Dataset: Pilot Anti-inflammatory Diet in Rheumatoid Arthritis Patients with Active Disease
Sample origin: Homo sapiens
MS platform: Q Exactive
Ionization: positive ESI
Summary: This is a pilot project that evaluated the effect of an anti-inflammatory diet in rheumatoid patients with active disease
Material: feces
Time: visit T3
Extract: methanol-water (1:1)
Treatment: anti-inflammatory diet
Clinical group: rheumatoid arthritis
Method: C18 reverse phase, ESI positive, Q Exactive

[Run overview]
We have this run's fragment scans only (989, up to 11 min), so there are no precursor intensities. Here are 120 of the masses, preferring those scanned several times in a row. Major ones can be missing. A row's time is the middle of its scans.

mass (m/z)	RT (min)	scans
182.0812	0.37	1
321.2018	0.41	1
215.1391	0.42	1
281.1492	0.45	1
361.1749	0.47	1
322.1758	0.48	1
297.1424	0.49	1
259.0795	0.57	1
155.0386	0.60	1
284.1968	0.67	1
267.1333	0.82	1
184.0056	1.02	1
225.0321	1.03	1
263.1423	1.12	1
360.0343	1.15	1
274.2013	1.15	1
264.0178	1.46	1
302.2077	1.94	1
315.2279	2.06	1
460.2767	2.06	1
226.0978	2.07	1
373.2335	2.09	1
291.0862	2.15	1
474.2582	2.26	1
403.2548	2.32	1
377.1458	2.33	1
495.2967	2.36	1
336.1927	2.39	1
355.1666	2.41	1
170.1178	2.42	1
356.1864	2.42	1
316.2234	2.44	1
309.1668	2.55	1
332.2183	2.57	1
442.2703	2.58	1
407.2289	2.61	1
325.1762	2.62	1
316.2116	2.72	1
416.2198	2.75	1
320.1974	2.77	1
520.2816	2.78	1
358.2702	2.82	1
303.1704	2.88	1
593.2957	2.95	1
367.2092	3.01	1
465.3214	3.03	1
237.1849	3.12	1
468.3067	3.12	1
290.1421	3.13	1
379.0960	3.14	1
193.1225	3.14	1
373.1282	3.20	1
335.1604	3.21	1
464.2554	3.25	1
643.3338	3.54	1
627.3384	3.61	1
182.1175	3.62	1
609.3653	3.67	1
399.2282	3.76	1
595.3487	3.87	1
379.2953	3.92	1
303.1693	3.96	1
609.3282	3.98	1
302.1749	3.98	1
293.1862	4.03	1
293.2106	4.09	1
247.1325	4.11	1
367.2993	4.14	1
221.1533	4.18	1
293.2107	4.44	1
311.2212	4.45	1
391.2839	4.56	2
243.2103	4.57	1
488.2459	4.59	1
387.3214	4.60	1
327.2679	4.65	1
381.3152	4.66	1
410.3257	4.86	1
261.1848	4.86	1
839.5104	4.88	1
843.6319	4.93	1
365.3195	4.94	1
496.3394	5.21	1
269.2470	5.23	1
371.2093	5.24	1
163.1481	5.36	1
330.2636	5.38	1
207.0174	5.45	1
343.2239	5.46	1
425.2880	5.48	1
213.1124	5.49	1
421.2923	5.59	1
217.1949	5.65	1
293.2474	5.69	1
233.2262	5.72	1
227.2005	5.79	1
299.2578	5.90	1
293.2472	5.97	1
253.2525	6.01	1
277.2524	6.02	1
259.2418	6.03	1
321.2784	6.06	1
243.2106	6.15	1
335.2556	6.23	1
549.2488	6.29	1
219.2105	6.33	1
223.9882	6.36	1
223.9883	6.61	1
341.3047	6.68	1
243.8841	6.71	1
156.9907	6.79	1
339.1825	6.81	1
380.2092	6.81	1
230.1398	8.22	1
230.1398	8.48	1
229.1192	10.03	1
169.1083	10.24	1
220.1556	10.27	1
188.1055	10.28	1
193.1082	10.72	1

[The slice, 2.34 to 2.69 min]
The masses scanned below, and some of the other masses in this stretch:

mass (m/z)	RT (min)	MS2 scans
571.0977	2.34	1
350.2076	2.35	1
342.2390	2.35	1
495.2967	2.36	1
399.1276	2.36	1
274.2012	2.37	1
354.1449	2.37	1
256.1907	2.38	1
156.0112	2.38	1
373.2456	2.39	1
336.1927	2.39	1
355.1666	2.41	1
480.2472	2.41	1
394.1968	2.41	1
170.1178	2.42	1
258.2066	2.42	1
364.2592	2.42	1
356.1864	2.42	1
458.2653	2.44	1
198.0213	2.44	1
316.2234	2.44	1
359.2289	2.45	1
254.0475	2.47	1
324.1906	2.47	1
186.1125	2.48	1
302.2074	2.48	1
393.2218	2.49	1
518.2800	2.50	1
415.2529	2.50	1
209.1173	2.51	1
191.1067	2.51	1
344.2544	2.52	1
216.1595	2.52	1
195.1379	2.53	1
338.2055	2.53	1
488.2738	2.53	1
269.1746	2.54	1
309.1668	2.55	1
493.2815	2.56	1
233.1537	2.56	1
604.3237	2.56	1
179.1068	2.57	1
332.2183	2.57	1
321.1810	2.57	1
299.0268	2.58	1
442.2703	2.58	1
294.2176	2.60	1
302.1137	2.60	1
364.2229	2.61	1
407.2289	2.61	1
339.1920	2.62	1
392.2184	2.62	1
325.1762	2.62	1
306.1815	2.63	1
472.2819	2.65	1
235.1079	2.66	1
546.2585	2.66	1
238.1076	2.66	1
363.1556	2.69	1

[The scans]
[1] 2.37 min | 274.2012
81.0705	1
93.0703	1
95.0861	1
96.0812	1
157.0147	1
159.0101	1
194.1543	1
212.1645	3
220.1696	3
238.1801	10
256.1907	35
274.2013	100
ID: Likely formula C14H27NO4 ([M+H]+, ion C14H28NO4+). Confidence 0.95.
Fragment ions: m/z 194.1543 C12H20NO+ | m/z 212.1645 C12H22NO2+ (loss of C2H6O2) | m/z 220.1696 C14H22NO+ (loss of 3 H2O) | m/z 238.1801 C14H24NO2+ (loss of 2 H2O) | m/z 256.1907 C14H26NO3+ (loss of H2O) | m/z 274.2013 C14H28NO4+ (precursor)

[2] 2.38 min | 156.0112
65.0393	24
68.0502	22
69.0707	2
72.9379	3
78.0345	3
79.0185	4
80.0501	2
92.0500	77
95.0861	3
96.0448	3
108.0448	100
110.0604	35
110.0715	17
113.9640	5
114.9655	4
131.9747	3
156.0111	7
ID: Likely Sulfanilic acid, Nc1ccc(S(=O)(=O)O)cc1 (C6H7NO3S, [M+H-H2O]+). Confidence 0.85.
Possible structures for C6H7NO3S [M+H-H2O]+ (probability): Sulfanilic acid, Nc1ccc(S(=O)(=O)O)cc1 0.85 | none of these 0.15
Fragment ions: m/z 65.0393 C5H5+ (loss of CHNO2S) | m/z 68.0502 C4H6N+ (loss of C2O2S) | m/z 92.0500 C6H6N+ (loss of O2S) | m/z 108.0448 C6H6NO+ (loss of OS) | m/z 113.9640 C3NO2S+ (loss of C3H6) | m/z 156.0111 C6H6NO2S+ (precursor)

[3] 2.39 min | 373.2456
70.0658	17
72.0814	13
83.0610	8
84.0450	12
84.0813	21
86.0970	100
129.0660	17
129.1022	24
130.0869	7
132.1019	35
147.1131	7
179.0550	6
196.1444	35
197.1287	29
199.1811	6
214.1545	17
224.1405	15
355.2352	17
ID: Likely formula C17H32N4O5 ([M+H]+, ion C17H33N4O5+). Confidence 0.97.
Possible structures for C17H32N4O5 [M+H]+ (probability): Gln-Ile-Leu, CCC(C)C(NC(=O)C(N)CCC(N)=O)C(=O)NC(CC(C)C)C(=O)O 0.08 | Gln-Leu-Ile, CCC(C)C(NC(=O)C(CC(C)C)NC(=O)C(N)CCC(N)=O)C(=O)O 0.05 | Gln-Leu-Leu, CC(C)CC(NC(=O)C(CC(C)C)NC(=O)C(N)CCC(N)=O)C(=O)O 0.05 | none of these 0.82
Fragment ions: m/z 70.0658 C4H8N+ | m/z 72.0814 C4H10N+ | m/z 83.0610 C4H7N2+ | m/z 84.0450 C4H6NO+ | m/z 84.0813 C5H10N+ | m/z 86.0970 C5H12N+ | m/z 129.0660 C5H9N2O2+ | m/z 129.1022 C6H13N2O+ | m/z 130.0869 C6H12NO2+ | m/z 132.1019 C6H14NO2+ | m/z 147.1131 C6H15N2O2+ | m/z 196.1444 C10H18N3O+ (loss of C7H15NO4) | m/z 197.1287 C10H17N2O2+ (loss of C7H16N2O3) | m/z 199.1811 C11H23N2O+ (loss of C6H10N2O4) | m/z 214.1545 C10H20N3O2+ (loss of C7H13NO3) | m/z 224.1405 C11H18N3O2+ (loss of C6H15NO3) | m/z 355.2352 C17H31N4O4+ (loss of H2O)

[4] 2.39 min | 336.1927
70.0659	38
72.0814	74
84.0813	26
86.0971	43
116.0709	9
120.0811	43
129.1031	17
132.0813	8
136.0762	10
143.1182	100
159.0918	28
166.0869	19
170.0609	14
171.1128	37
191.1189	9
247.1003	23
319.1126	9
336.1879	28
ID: [M+H]+ of C17H25N3O4; a weak lead is Ala-Val-Phe, CC(N)C(=O)NC(C(=O)NC(Cc1ccccc1)C(=O)O)C(C)C or something close to it. Confidence 0.52. Likely class: Polypeptides.
Possible structures for C17H25N3O4 [M+H]+ (probability): Ala-Val-Phe, CC(N)C(=O)NC(C(=O)NC(Cc1ccccc1)C(=O)O)C(C)C 0.25 | Val-Ala-Phe, CC(NC(=O)C(N)C(C)C)C(=O)NC(Cc1ccccc1)C(=O)O 0.07 | none of these 0.68
Fragment ions: m/z 70.0659 C4H8N+ | m/z 72.0814 C4H10N+ | m/z 84.0813 C5H10N+ | m/z 86.0971 C5H12N+ | m/z 116.0709 C5H10NO2+ | m/z 120.0811 C8H10N+ | m/z 129.1031 C6H13N2O+ | m/z 132.0813 C9H10N+ | m/z 136.0762 C8H10NO+ | m/z 143.1182 C7H15N2O+ (loss of C10H11NO3) | m/z 159.0918 C10H11N2+ (loss of C7H15NO4) | m/z 166.0869 C9H12NO2+ (loss of C8H14N2O2) | m/z 170.0609 C11H8NO+ | m/z 171.1128 C8H15N2O2+ (loss of C9H11NO2) | m/z 191.1189 C11H15N2O+ (loss of C6H11NO3)

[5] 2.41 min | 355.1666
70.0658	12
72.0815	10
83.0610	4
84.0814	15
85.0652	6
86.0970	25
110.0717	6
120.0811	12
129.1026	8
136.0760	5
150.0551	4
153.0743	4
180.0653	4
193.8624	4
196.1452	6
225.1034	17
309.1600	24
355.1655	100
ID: Fragments with one fitting formula: 136.0760 C8H10NO+, 129.1026 C6H13N2O+, 120.0811 C8H10N+, 110.0717 C5H8N3+, 86.0970 C5H12N+, 85.0652 C5H9O+, 84.0814 C5H10N+, 83.0610 C4H7N2+, 72.0815 C4H10N+, 70.0658 C4H8N+. Commonly read as 136.0760 (tyrosine immonium), 120.0811 (phenylalanine immonium), 110.0717 (histidine immonium), though other structures fit.

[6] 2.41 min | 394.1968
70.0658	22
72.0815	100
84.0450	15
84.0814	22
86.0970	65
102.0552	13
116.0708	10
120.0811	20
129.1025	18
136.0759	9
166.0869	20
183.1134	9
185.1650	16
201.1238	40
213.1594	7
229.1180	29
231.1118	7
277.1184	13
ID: [M+H]+ of C19H27N3O6; a weak lead is Val-Glu-Phe, CC(C)C(N)C(=O)NC(CCC(=O)O)C(=O)NC(Cc1ccccc1)C(=O)O or something close to it. Confidence 0.69. Likely class: Carboxylic acids and derivatives.
Fragment ions: m/z 70.0658 C4H8N+ | m/z 72.0815 C4H10N+ | m/z 84.0450 C4H6NO+ | m/z 84.0814 C5H10N+ | m/z 86.0970 C5H12N+ | m/z 102.0552 C4H8NO2+ | m/z 116.0708 C5H10NO2+ | m/z 120.0811 C8H10N+ | m/z 129.1025 C6H13N2O+ | m/z 136.0759 C8H10NO+ | m/z 166.0869 C9H12NO2+ | m/z 183.1134 C9H15N2O2+ | m/z 185.1650 C10H21N2O+ | m/z 201.1238 C9H17N2O3+ (loss of C10H11NO3) | m/z 213.1594 C11H21N2O2+ (loss of C8H7NO4) | m/z 229.1180 C10H17N2O4+ (loss of C9H11NO2) | m/z 277.1184 C14H17N2O4+ (loss of C5H11NO2)

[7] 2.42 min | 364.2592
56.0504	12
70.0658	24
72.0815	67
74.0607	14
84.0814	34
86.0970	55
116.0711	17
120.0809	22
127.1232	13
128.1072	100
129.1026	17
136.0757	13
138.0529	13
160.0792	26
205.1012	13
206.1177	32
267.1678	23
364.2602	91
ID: Best ion formula, uncertain: C20H34N3O3+. Confidence 0.81.
Fragment ions: m/z 56.0504 C3H6N+ | m/z 70.0658 C4H8N+ | m/z 72.0815 C4H10N+ | m/z 74.0607 C3H8NO+ | m/z 84.0814 C5H10N+ | m/z 86.0970 C5H12N+ | m/z 116.0711 C5H10NO2+ | m/z 120.0809 C8H10N+ | m/z 127.1232 C7H15N2+ | m/z 128.1072 C7H14NO+ | m/z 129.1026 C6H13N2O+ | m/z 136.0757 C8H10NO+ | m/z 206.1177 C12H16NO2+ (loss of C8H18N2O) | m/z 364.2602 C20H34N3O3+ (precursor)

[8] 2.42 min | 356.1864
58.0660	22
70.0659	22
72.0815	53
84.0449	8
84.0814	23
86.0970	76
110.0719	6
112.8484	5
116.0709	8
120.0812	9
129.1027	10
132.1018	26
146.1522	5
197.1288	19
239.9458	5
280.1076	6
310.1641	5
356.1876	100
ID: Best ion formula, uncertain: C21H26NO4+. This scan alone may not settle the call. Confidence 0.82.
Possible structures for C21H26NO4 [M]+ (probability): COC1=CC23CC[N+](C)(C)C(Cc4cc(OC)c(OC)cc42)C3=CC1=O (in silico) 0.14 | COC1=CC23CC[N+](C)(C)C(Cc4ccc(OC)c(OC)c42)C3=CC1=O 0.04 | none of these 0.82
Fragment ions: m/z 58.0660 C3H8N+ | m/z 70.0659 C4H8N+ | m/z 72.0815 C4H10N+ | m/z 84.0449 C4H6NO+ | m/z 84.0814 C5H10N+ | m/z 86.0970 C5H12N+ | m/z 116.0709 C5H10NO2+ | m/z 120.0812 C8H10N+ | m/z 132.1018 C6H14NO2+ | m/z 356.1876 C21H26NO4+ (precursor)

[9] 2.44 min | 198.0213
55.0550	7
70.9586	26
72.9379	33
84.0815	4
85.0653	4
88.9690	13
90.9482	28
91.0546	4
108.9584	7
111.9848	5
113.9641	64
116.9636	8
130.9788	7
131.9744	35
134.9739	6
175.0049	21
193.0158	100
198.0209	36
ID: Likely inorganic or metal-containing ion. Confidence 0.80.

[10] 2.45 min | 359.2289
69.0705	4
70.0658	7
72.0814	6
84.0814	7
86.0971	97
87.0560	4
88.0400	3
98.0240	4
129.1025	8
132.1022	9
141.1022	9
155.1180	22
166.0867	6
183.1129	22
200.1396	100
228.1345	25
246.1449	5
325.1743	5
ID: [M+H]+ of C16H30N4O5; a weak lead is Asn-Leu-Ile, CCC(C)C(NC(=O)C(CC(C)C)NC(=O)C(N)CC(N)=O)C(=O)O or something close to it. Confidence 0.52.
Fragment ions: m/z 69.0705 C5H9+ | m/z 70.0658 C4H8N+ | m/z 72.0814 C4H10N+ | m/z 84.0814 C5H10N+ | m/z 86.0971 C5H12N+ | m/z 87.0560 C3H7N2O+ | m/z 129.1025 C6H13N2O+ | m/z 132.1022 C6H14NO2+ | m/z 141.1022 C7H13N2O+ | m/z 155.1180 C8H15N2O+ | m/z 166.0867 C9H12NO2+ (loss of C7H19N3O3) | m/z 183.1129 C9H15N2O2+ (loss of C7H16N2O3) | m/z 200.1396 C9H18N3O2+ (loss of C7H13NO3) | m/z 228.1345 C10H18N3O3+ (loss of C6H13NO2) | m/z 246.1449 C10H20N3O4+ (loss of C6H11NO)

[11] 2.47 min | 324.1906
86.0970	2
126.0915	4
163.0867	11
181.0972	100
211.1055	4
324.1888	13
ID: Tentative formulas, best first: C16H26N3O4+, score 0.74. Top candidate: [M+H]+ of C16H25N3O4. Under C16H26N3O4+: fragment formulas: 181.0972 C9H13N2O2+, 163.0867 C9H11N2O+.

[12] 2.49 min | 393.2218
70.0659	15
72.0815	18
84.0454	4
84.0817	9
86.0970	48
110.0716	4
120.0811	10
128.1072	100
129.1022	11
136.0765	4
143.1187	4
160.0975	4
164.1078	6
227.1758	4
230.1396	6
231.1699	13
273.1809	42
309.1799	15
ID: Likely formula C17H32N2O8 ([M+H]+, ion C17H33N2O8+). Confidence 0.85. Likely class: Carboxylic acids and derivatives.
Fragment ions: m/z 70.0659 C4H8N+ | m/z 72.0815 C4H10N+ | m/z 84.0817 C5H10N+ | m/z 86.0970 C5H12N+ | m/z 120.0811 C8H10N+ | m/z 128.1072 C7H14NO+ | m/z 129.1022 C6H13N2O+ | m/z 136.0765 C8H10NO+ | m/z 143.1187 C7H15N2O+ | m/z 164.1078 C10H14NO+ | m/z 227.1758 C12H23N2O2+ (loss of C5H10O6) | m/z 230.1396 C11H20NO4+ (loss of C6H13NO4) | m/z 231.1699 C11H23N2O3+ (loss of C6H10O5) | m/z 273.1809 C13H25N2O4+ (loss of C4H8O4)

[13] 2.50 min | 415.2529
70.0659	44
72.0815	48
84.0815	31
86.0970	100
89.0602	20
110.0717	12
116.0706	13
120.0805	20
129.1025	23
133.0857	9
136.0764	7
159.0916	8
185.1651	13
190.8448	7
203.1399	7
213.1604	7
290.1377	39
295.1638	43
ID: Fragments with one fitting formula: 159.0916 C10H11N2+, 136.0764 C8H10NO+, 129.1025 C6H13N2O+, 120.0805 C8H10N+, 116.0706 C5H10NO2+, 110.0717 C5H8N3+, 89.0602 C4H9O2+, 86.0970 C5H12N+, 84.0815 C5H10N+, 72.0815 C4H10N+, 70.0659 C4H8N+. Commonly read as 120.0805 (phenylalanine immonium), 89.0602 (polyethylene glycol unit), 86.0970 (leucine or isoleucine immonium), though other structures fit.

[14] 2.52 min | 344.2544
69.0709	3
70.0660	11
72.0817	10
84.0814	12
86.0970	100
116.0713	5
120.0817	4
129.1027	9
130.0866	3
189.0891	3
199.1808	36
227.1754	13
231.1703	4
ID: Likely formula C17H33N3O4 ([M+H]+, ion C17H34N3O4+). Confidence 0.98.
Possible structures for C17H33N3O4 [M+H]+ (probability): Ile-Ile-Val, CCC(C)C(N)C(=O)NC(C(=O)NC(C(=O)O)C(C)C)C(C)CC 0.18 | Leu-Ile-Val, CCC(C)C(NC(=O)C(N)CC(C)C)C(=O)NC(C(=O)O)C(C)C 0.07 | Ile-Leu-Val, CCC(C)C(N)C(=O)NC(CC(C)C)C(=O)NC(C(=O)O)C(C)C 0.07 | Leu-Leu-Val, CC(C)CC(N)C(=O)NC(CC(C)C)C(=O)NC(C(=O)O)C(C)C 0.05 | none of these 0.63
Fragment ions: m/z 70.0660 C4H8N+ | m/z 72.0817 C4H10N+ | m/z 84.0814 C5H10N+ | m/z 86.0970 C5H12N+ | m/z 116.0713 C5H10NO2+ | m/z 120.0817 C8H10N+ | m/z 129.1027 C6H13N2O+ | m/z 199.1808 C11H23N2O+ (loss of C6H11NO3) | m/z 227.1754 C12H23N2O2+ (loss of C5H11NO2) | m/z 231.1703 C11H23N2O3+ (loss of C6H11NO)

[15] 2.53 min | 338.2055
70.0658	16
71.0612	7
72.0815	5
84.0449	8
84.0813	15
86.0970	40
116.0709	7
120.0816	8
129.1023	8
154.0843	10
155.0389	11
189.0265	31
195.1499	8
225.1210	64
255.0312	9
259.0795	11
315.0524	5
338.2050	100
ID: Fragments with one fitting formula: 129.1023 C6H13N2O+, 120.0816 C8H10N+, 116.0709 C5H10NO2+, 86.0970 C5H12N+, 84.0813 C5H10N+, 84.0449 C4H6NO+, 72.0815 C4H10N+, 71.0612 C3H7N2+, 70.0658 C4H8N+. Commonly read as 86.0970 (leucine or isoleucine immonium), 84.0813 (lysine or pipecolate immonium), 70.0658 (proline immonium), though other structures fit.

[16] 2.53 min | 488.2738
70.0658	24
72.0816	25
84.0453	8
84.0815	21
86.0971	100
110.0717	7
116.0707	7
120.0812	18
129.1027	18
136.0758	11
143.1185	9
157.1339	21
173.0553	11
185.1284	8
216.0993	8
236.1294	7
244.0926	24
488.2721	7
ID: Best ion formula, uncertain: C26H38N3O6+. This scan alone may not settle the call. Confidence 0.68.
Fragment ions: m/z 70.0658 C4H8N+ | m/z 72.0816 C4H10N+ | m/z 84.0453 C4H6NO+ | m/z 84.0815 C5H10N+ | m/z 86.0971 C5H12N+ | m/z 110.0717 C5H8N3+ | m/z 116.0707 C5H10NO2+ | m/z 120.0812 C8H10N+ | m/z 129.1027 C6H13N2O+ | m/z 136.0758 C8H10NO+ | m/z 143.1185 C7H15N2O+ | m/z 157.1339 C8H17N2O+ | m/z 173.0553 C6H9N2O4+ | m/z 185.1284 C9H17N2O2+ | m/z 236.1294 C13H18NO3+ | m/z 244.0926 C9H14N3O5+ | m/z 488.2721 C26H38N3O6+ (precursor)

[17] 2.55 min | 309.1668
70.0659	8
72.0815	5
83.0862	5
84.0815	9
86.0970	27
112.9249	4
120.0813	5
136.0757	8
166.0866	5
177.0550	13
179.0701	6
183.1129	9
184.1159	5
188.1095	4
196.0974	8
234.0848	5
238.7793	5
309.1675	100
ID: Fragments with one fitting formula: 136.0757 C8H10NO+, 86.0970 C5H12N+, 84.0815 C5H10N+, 83.0862 C6H11+, 72.0815 C4H10N+, 70.0659 C4H8N+. Commonly read as 136.0757 (tyrosine immonium), 86.0970 (leucine or isoleucine immonium), 84.0815 (lysine or pipecolate immonium), though other structures fit.

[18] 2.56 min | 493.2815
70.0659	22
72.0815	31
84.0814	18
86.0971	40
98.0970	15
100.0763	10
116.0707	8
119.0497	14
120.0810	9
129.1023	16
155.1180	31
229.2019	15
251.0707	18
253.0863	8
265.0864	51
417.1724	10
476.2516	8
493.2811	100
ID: Best ion formula, uncertain: C28H37N4O4+. Confidence 0.50.
Possible structures for C28H36N4O4 [M+H]+ (probability): O=C1C2c3cc(ccc3OC2c2ccc(O)cc2)C2CC(O)=NCCCN1CCCCNCCCN2 0.21 | none of these 0.79
Fragment ions: m/z 70.0659 C4H8N+ | m/z 72.0815 C4H10N+ | m/z 84.0814 C5H10N+ | m/z 86.0971 C5H12N+ | m/z 98.0970 C6H12N+ | m/z 100.0763 C5H10NO+ | m/z 116.0707 C5H10NO2+ | m/z 119.0497 C8H7O+ | m/z 120.0810 C8H10N+ | m/z 129.1023 C6H13N2O+ | m/z 155.1180 C8H15N2O+ | m/z 229.2019 C11H25N4O+ | m/z 251.0707 C16H11O3+ | m/z 253.0863 C16H13O3+ | m/z 265.0864 C17H13O3+ | m/z 493.2811 C28H37N4O4+ (precursor)

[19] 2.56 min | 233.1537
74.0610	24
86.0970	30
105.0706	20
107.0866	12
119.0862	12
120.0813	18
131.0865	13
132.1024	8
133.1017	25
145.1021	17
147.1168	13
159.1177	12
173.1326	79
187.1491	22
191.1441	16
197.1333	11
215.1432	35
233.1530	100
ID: Losses from the precursor: H2O to 215.1432, C2H2O to 191.1441, CH2O2 to 187.1491, C2H4O2 to 173.1326. Fragments with one fitting formula: 173.1326 C13H17+, 159.1177 C12H15+, 147.1168 C11H15+, 145.1021 C11H13+, 133.1017 C10H13+, 119.0862 C9H11+, 105.0706 C8H9+, 86.0970 C5H12N+. Commonly read as 86.0970 (leucine or isoleucine immonium), though other structures fit.

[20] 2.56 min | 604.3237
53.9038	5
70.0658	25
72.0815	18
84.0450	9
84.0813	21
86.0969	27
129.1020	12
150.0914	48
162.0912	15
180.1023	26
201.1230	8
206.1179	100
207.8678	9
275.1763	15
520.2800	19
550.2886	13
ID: Fragments with one fitting formula: 150.0914 C9H12NO+, 86.0969 C5H12N+, 84.0813 C5H10N+, 84.0450 C4H6NO+, 72.0815 C4H10N+, 70.0658 C4H8N+. Commonly read as 86.0969 (leucine or isoleucine immonium), 84.0813 (lysine or pipecolate immonium), 70.0658 (proline immonium), though other structures fit.

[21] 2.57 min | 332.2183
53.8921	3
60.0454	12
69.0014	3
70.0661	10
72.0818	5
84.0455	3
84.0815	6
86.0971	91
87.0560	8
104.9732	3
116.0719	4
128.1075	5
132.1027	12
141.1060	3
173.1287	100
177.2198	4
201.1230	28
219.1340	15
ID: Likely formula C15H29N3O5 ([M+H]+, ion C15H30N3O5+). Confidence 0.98.
Possible structures for C15H29N3O5 [M+H]+ (probability): Ile-Ser-Ile, CCC(C)C(N)C(=O)NC(CO)C(=O)NC(C(=O)O)C(C)CC 0.11 | Leu-Ser-Leu, CC(C)CC(N)C(=O)NC(CO)C(=O)NC(CC(C)C)C(=O)O 0.06 | Ile-Ser-Leu, CCC(C)C(N)C(=O)NC(CO)C(=O)NC(CC(C)C)C(=O)O 0.04 | Leu-Ser-Ile, CCC(C)C(NC(=O)C(CO)NC(=O)C(N)CC(C)C)C(=O)O 0.04 | none of these 0.75
Fragment ions: m/z 60.0454 C2H6NO+ | m/z 70.0661 C4H8N+ | m/z 72.0818 C4H10N+ | m/z 84.0815 C5H10N+ | m/z 86.0971 C5H12N+ | m/z 87.0560 C3H7N2O+ | m/z 128.1075 C7H14NO+ | m/z 132.1027 C6H14NO2+ | m/z 173.1287 C8H17N2O2+ (loss of C7H13NO3) | m/z 201.1230 C9H17N2O3+ (loss of C6H13NO2) | m/z 219.1340 C9H19N2O4+ (loss of C6H11NO)

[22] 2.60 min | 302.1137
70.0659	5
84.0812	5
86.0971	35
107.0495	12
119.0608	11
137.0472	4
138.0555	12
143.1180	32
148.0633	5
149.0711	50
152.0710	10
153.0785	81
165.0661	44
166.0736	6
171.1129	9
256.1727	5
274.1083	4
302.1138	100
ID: [M+H]+ of C15H15N3O4; best candidate, uncertain: Cc1ncc(CO)c(C=NNc2ccc(C(=O)O)cc2)c1O. Confidence 0.52.
Possible structures for C15H15N3O4 [M+H]+ (probability): Cc1ncc(CO)c(C=NNc2ccc(C(=O)O)cc2)c1O 0.52 | Cc1ncc(CO)c(C=NN=Cc2ccc(O)c(O)c2)c1O 0.08 | none of these 0.40
Fragment ions: m/z 70.0659 C4H8N+ | m/z 84.0812 C5H10N+ | m/z 107.0495 C7H7O+ (loss of C8H9N3O3) | m/z 119.0608 C7H7N2+ (loss of C8H9NO4) | m/z 138.0555 C7H8NO2+ (loss of C8H8N2O2) | m/z 149.0711 C8H9N2O+ (loss of C7H7NO3) | m/z 152.0710 C8H10NO2+ (loss of C7H6N2O2) | m/z 153.0785 C8H11NO2+• | m/z 165.0661 C8H9N2O2+ (loss of C7H7NO2) | m/z 302.1138 C15H16N3O4+ (precursor)

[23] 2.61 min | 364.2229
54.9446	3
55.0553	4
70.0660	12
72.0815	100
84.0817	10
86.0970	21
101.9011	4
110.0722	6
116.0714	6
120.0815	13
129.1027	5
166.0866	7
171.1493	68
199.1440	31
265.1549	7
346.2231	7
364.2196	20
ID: Likely Val-Val-Phe, CC(C)C(N)C(=O)NC(C(=O)NC(Cc1ccccc1)C(=O)O)C(C)C or a close isomer (C19H29N3O4, [M+H]+). Confidence 0.75. Likely class: Polypeptides.
Fragment ions: m/z 55.0553 C4H7+ | m/z 70.0660 C4H8N+ | m/z 72.0815 C4H10N+ | m/z 84.0817 C5H10N+ | m/z 86.0970 C5H12N+ | m/z 110.0722 C5H8N3+ | m/z 116.0714 C5H10NO2+ | m/z 120.0815 C8H10N+ | m/z 129.1027 C6H13N2O+ | m/z 166.0866 C9H12NO2+ (loss of C10H18N2O2) | m/z 171.1493 C9H19N2O+ (loss of C10H11NO3) | m/z 199.1440 C10H19N2O2+ (loss of C9H11NO2) | m/z 265.1549 C14H21N2O3+ (loss of C5H9NO) | m/z 364.2196 C19H30N3O4+ (precursor)

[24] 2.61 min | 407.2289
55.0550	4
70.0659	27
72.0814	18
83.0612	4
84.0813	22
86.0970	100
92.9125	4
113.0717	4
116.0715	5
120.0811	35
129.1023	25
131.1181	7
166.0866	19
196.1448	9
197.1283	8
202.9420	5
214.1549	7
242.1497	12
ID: Likely formula C20H30N4O5 ([M+H]+, ion C20H31N4O5+). Confidence 0.90.
Possible structures for C20H30N4O5 [M+H]+ (probability): Gln-Ile-Phe, CCC(C)C(NC(=O)C(N)CCC(N)=O)C(=O)NC(Cc1ccccc1)C(=O)O 0.08 | Leu-Gln-Phe, CC(C)CC(N)C(=O)NC(CCC(N)=O)C(=O)NC(Cc1ccccc1)C(=O)O 0.05 | Ile-Gln-Phe, CCC(C)C(N)C(=O)NC(CCC(N)=O)C(=O)NC(Cc1ccccc1)C(=O)O 0.04 | none of these 0.83
Fragment ions: m/z 55.0550 C4H7+ | m/z 70.0659 C4H8N+ | m/z 72.0814 C4H10N+ | m/z 83.0612 C4H7N2+ | m/z 84.0813 C5H10N+ | m/z 86.0970 C5H12N+ | m/z 113.0717 C5H9N2O+ | m/z 116.0715 C5H10NO2+ | m/z 120.0811 C8H10N+ | m/z 129.1023 C6H13N2O+ | m/z 131.1181 C6H15N2O+ | m/z 166.0866 C9H12NO2+ | m/z 196.1448 C10H18N3O+ | m/z 197.1283 C10H17N2O2+ | m/z 214.1549 C10H20N3O2+ (loss of C10H11NO3) | m/z 242.1497 C11H20N3O3+ (loss of C9H11NO2)

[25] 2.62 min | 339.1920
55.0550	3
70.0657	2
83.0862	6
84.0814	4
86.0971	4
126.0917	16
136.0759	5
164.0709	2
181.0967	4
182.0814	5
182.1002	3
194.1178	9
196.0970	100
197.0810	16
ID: Best ion formula, uncertain: C17H27N2O5+. This scan alone may not settle the call. Confidence 0.67.
Fragment ions: m/z 83.0862 C6H11+ | m/z 86.0971 C5H12N+ | m/z 126.0917 C7H12NO+ | m/z 136.0759 C8H10NO+ | m/z 181.0967 C9H13N2O2+ (loss of C8H14O3) | m/z 182.0814 C9H12NO3+ (loss of C8H15NO2) | m/z 194.1178 C11H16NO2+ (loss of C6H11NO3) | m/z 196.0970 C10H14NO3+ (loss of C7H13NO2) | m/z 197.0810 C10H13O4+ (loss of C7H14N2O)

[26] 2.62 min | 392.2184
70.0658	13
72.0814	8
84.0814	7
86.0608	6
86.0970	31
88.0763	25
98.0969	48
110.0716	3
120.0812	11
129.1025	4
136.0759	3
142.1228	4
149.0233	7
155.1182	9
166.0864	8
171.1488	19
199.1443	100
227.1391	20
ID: Best ion formula, uncertain: C20H30N3O5+. Confidence 0.62.
Fragment ions: m/z 70.0658 C4H8N+ | m/z 72.0814 C4H10N+ | m/z 84.0814 C5H10N+ | m/z 86.0608 C4H8NO+ | m/z 86.0970 C5H12N+ | m/z 88.0763 C4H10NO+ | m/z 98.0969 C6H12N+ | m/z 120.0812 C8H10N+ | m/z 149.0233 C8H5O3+ | m/z 155.1182 C8H15N2O+ | m/z 166.0864 C9H12NO2+ | m/z 171.1488 C9H19N2O+ | m/z 199.1443 C10H19N2O2+ (loss of C10H11NO3) | m/z 227.1391 C11H19N2O3+ (loss of C9H11NO2)

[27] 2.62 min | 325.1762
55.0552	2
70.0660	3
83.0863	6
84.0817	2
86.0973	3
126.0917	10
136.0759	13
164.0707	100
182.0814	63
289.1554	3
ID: Fragments with one fitting formula: 136.0759 C8H10NO+, 126.0917 C7H12NO+, 83.0863 C6H11+. Tentative formulas, best first: C16H25N2O5+, score 0.33.

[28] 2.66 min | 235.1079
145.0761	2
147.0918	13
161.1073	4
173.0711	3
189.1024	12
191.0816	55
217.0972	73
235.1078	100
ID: [M+H]+ of C12H14N2O3; best candidate, uncertain: 4-(2-hydroxyethyl)-6,7-dimethyl-1H-quinoxaline-2,3-dione, Cc1cc2[nH]c(=O)c(=O)n(CCO)c2cc1C. Confidence 0.59.
Possible structures for C12H14N2O3 [M+H]+ (probability): 4-(2-hydroxyethyl)-6,7-dimethyl-1H-quinoxaline-2,3-dione, Cc1cc2[nH]c(=O)c(=O)n(CCO)c2cc1C 0.59 | none of these 0.41
Fragment ions: m/z 147.0918 C9H11N2+ (loss of C3H4O3) | m/z 161.1073 C10H13N2+ (loss of C2H2O3) | m/z 189.1024 C11H13N2O+ (loss of CH2O2) | m/z 191.0816 C10H11N2O2+ (loss of C2H4O) | m/z 217.0972 C12H13N2O2+ (loss of H2O) | m/z 235.1078 C12H15N2O3+ (precursor)

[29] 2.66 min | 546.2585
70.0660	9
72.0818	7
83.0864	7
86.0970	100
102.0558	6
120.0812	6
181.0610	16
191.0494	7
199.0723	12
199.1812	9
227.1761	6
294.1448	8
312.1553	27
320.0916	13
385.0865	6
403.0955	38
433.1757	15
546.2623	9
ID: Best ion formula, uncertain: C23H40N5O8S+. The call may need more than this one scan. Confidence 0.56.
Fragment ions: m/z 70.0660 C4H8N+ | m/z 72.0818 C4H10N+ | m/z 83.0864 C6H11+ | m/z 86.0970 C5H12N+ | m/z 102.0558 C4H8NO2+ | m/z 120.0812 C8H10N+ | m/z 181.0610 C8H9N2O3+ | m/z 199.0723 C8H11N2O4+ | m/z 199.1812 C11H23N2O+ | m/z 227.1761 C12H23N2O2+ | m/z 294.1448 C14H20N3O4+ | m/z 312.1553 C14H22N3O5+ | m/z 320.0916 C11H18N3O6S+ | m/z 433.1757 C17H29N4O7S+ (loss of C6H11NO) | m/z 546.2623 C23H40N5O8S+ (precursor)

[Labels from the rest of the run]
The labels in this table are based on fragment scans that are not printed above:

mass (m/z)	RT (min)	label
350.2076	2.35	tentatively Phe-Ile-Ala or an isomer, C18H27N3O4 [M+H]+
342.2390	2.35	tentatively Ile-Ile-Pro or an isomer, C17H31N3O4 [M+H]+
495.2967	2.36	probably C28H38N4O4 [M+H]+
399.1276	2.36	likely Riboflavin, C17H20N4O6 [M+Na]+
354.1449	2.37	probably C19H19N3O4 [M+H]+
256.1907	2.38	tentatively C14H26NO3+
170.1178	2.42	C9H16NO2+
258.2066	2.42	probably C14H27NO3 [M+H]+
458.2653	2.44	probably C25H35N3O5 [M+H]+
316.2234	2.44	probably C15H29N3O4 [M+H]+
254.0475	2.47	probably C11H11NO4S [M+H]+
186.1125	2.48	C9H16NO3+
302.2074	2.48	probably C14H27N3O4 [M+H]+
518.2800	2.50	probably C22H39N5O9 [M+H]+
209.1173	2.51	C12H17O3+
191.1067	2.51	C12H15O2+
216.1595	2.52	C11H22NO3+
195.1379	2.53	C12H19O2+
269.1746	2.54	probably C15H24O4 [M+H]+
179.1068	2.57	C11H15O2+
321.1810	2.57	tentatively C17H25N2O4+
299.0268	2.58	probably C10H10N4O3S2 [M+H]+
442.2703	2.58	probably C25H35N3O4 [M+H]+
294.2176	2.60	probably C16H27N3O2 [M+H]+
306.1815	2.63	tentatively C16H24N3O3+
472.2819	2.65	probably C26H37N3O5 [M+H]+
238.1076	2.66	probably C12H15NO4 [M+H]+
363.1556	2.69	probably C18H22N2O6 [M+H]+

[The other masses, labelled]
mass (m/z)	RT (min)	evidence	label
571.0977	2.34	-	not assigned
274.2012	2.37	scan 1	probably C14H27NO4 [M+H]+
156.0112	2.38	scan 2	likely Sulfanilic acid, C6H7NO3S [M+H-H2O]+, usually a lab contaminant
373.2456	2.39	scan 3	probably C17H32N4O5 [M+H]+
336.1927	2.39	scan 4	tentatively Ala-Val-Phe or an isomer, C17H25N3O4 [M+H]+
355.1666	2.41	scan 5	not assigned
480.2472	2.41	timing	probably [M+Na]+ of the molecule that gives 458.2653 (C25H35N3O5)
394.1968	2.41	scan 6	tentatively Val-Glu-Phe or an isomer, C19H27N3O6 [M+H]+
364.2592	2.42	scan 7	tentatively C20H34N3O3+
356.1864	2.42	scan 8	tentatively C21H26NO4+
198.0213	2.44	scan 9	probably an inorganic or metal-containing ion
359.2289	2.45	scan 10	tentatively Asn-Leu-Ile or an isomer, C16H30N4O5 [M+H]+
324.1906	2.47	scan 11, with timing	probably [M+Na]+ of the molecule that gives 302.2074 (C14H27N3O4)
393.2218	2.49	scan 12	probably C17H32N2O8 [M+H]+
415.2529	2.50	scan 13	not assigned
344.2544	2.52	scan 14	probably C17H33N3O4 [M+H]+
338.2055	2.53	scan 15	not assigned
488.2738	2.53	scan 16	tentatively C26H38N3O6+
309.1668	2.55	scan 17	not assigned
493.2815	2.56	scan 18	tentatively C28H37N4O4+
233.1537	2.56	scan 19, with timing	probably [M+H-2H2O]+ of the molecule that gives 269.1746 (C15H24O4)
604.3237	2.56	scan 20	not assigned
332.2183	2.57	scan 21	probably C15H29N3O5 [M+H]+
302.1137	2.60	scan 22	tentatively Cc1ncc(CO)c(C=NNc2ccc(C(=O)O)cc2)c1O, C15H15N3O4 [M+H]+
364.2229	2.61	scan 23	likely Val-Val-Phe or an isomer, C19H29N3O4 [M+H]+
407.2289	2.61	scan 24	probably C20H30N4O5 [M+H]+
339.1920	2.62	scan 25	tentatively C17H27N2O5+
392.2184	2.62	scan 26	tentatively C20H30N3O5+
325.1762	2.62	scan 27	not assigned
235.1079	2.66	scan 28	tentatively 4-(2-hydroxyethyl)-6,7-dimethyl-1H-quinoxaline-2,3-dione, C12H14N2O3 [M+H]+
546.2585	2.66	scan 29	tentatively C23H40N5O8S+

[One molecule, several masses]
- At 2.44 min, 2 masses probably come from one molecule, C25H35N3O5: 458.2653 [M+H]+ and 480.2472 [M+Na]+.
- At 2.48 min, 2 masses probably come from one molecule, C14H27N3O4: 302.2074 [M+H]+ and 324.1906 [M+Na]+.
- At 2.54 min, 2 masses probably come from one molecule, C15H24O4: 269.1746 [M+H]+ and 233.1537 [M+H-2H2O]+.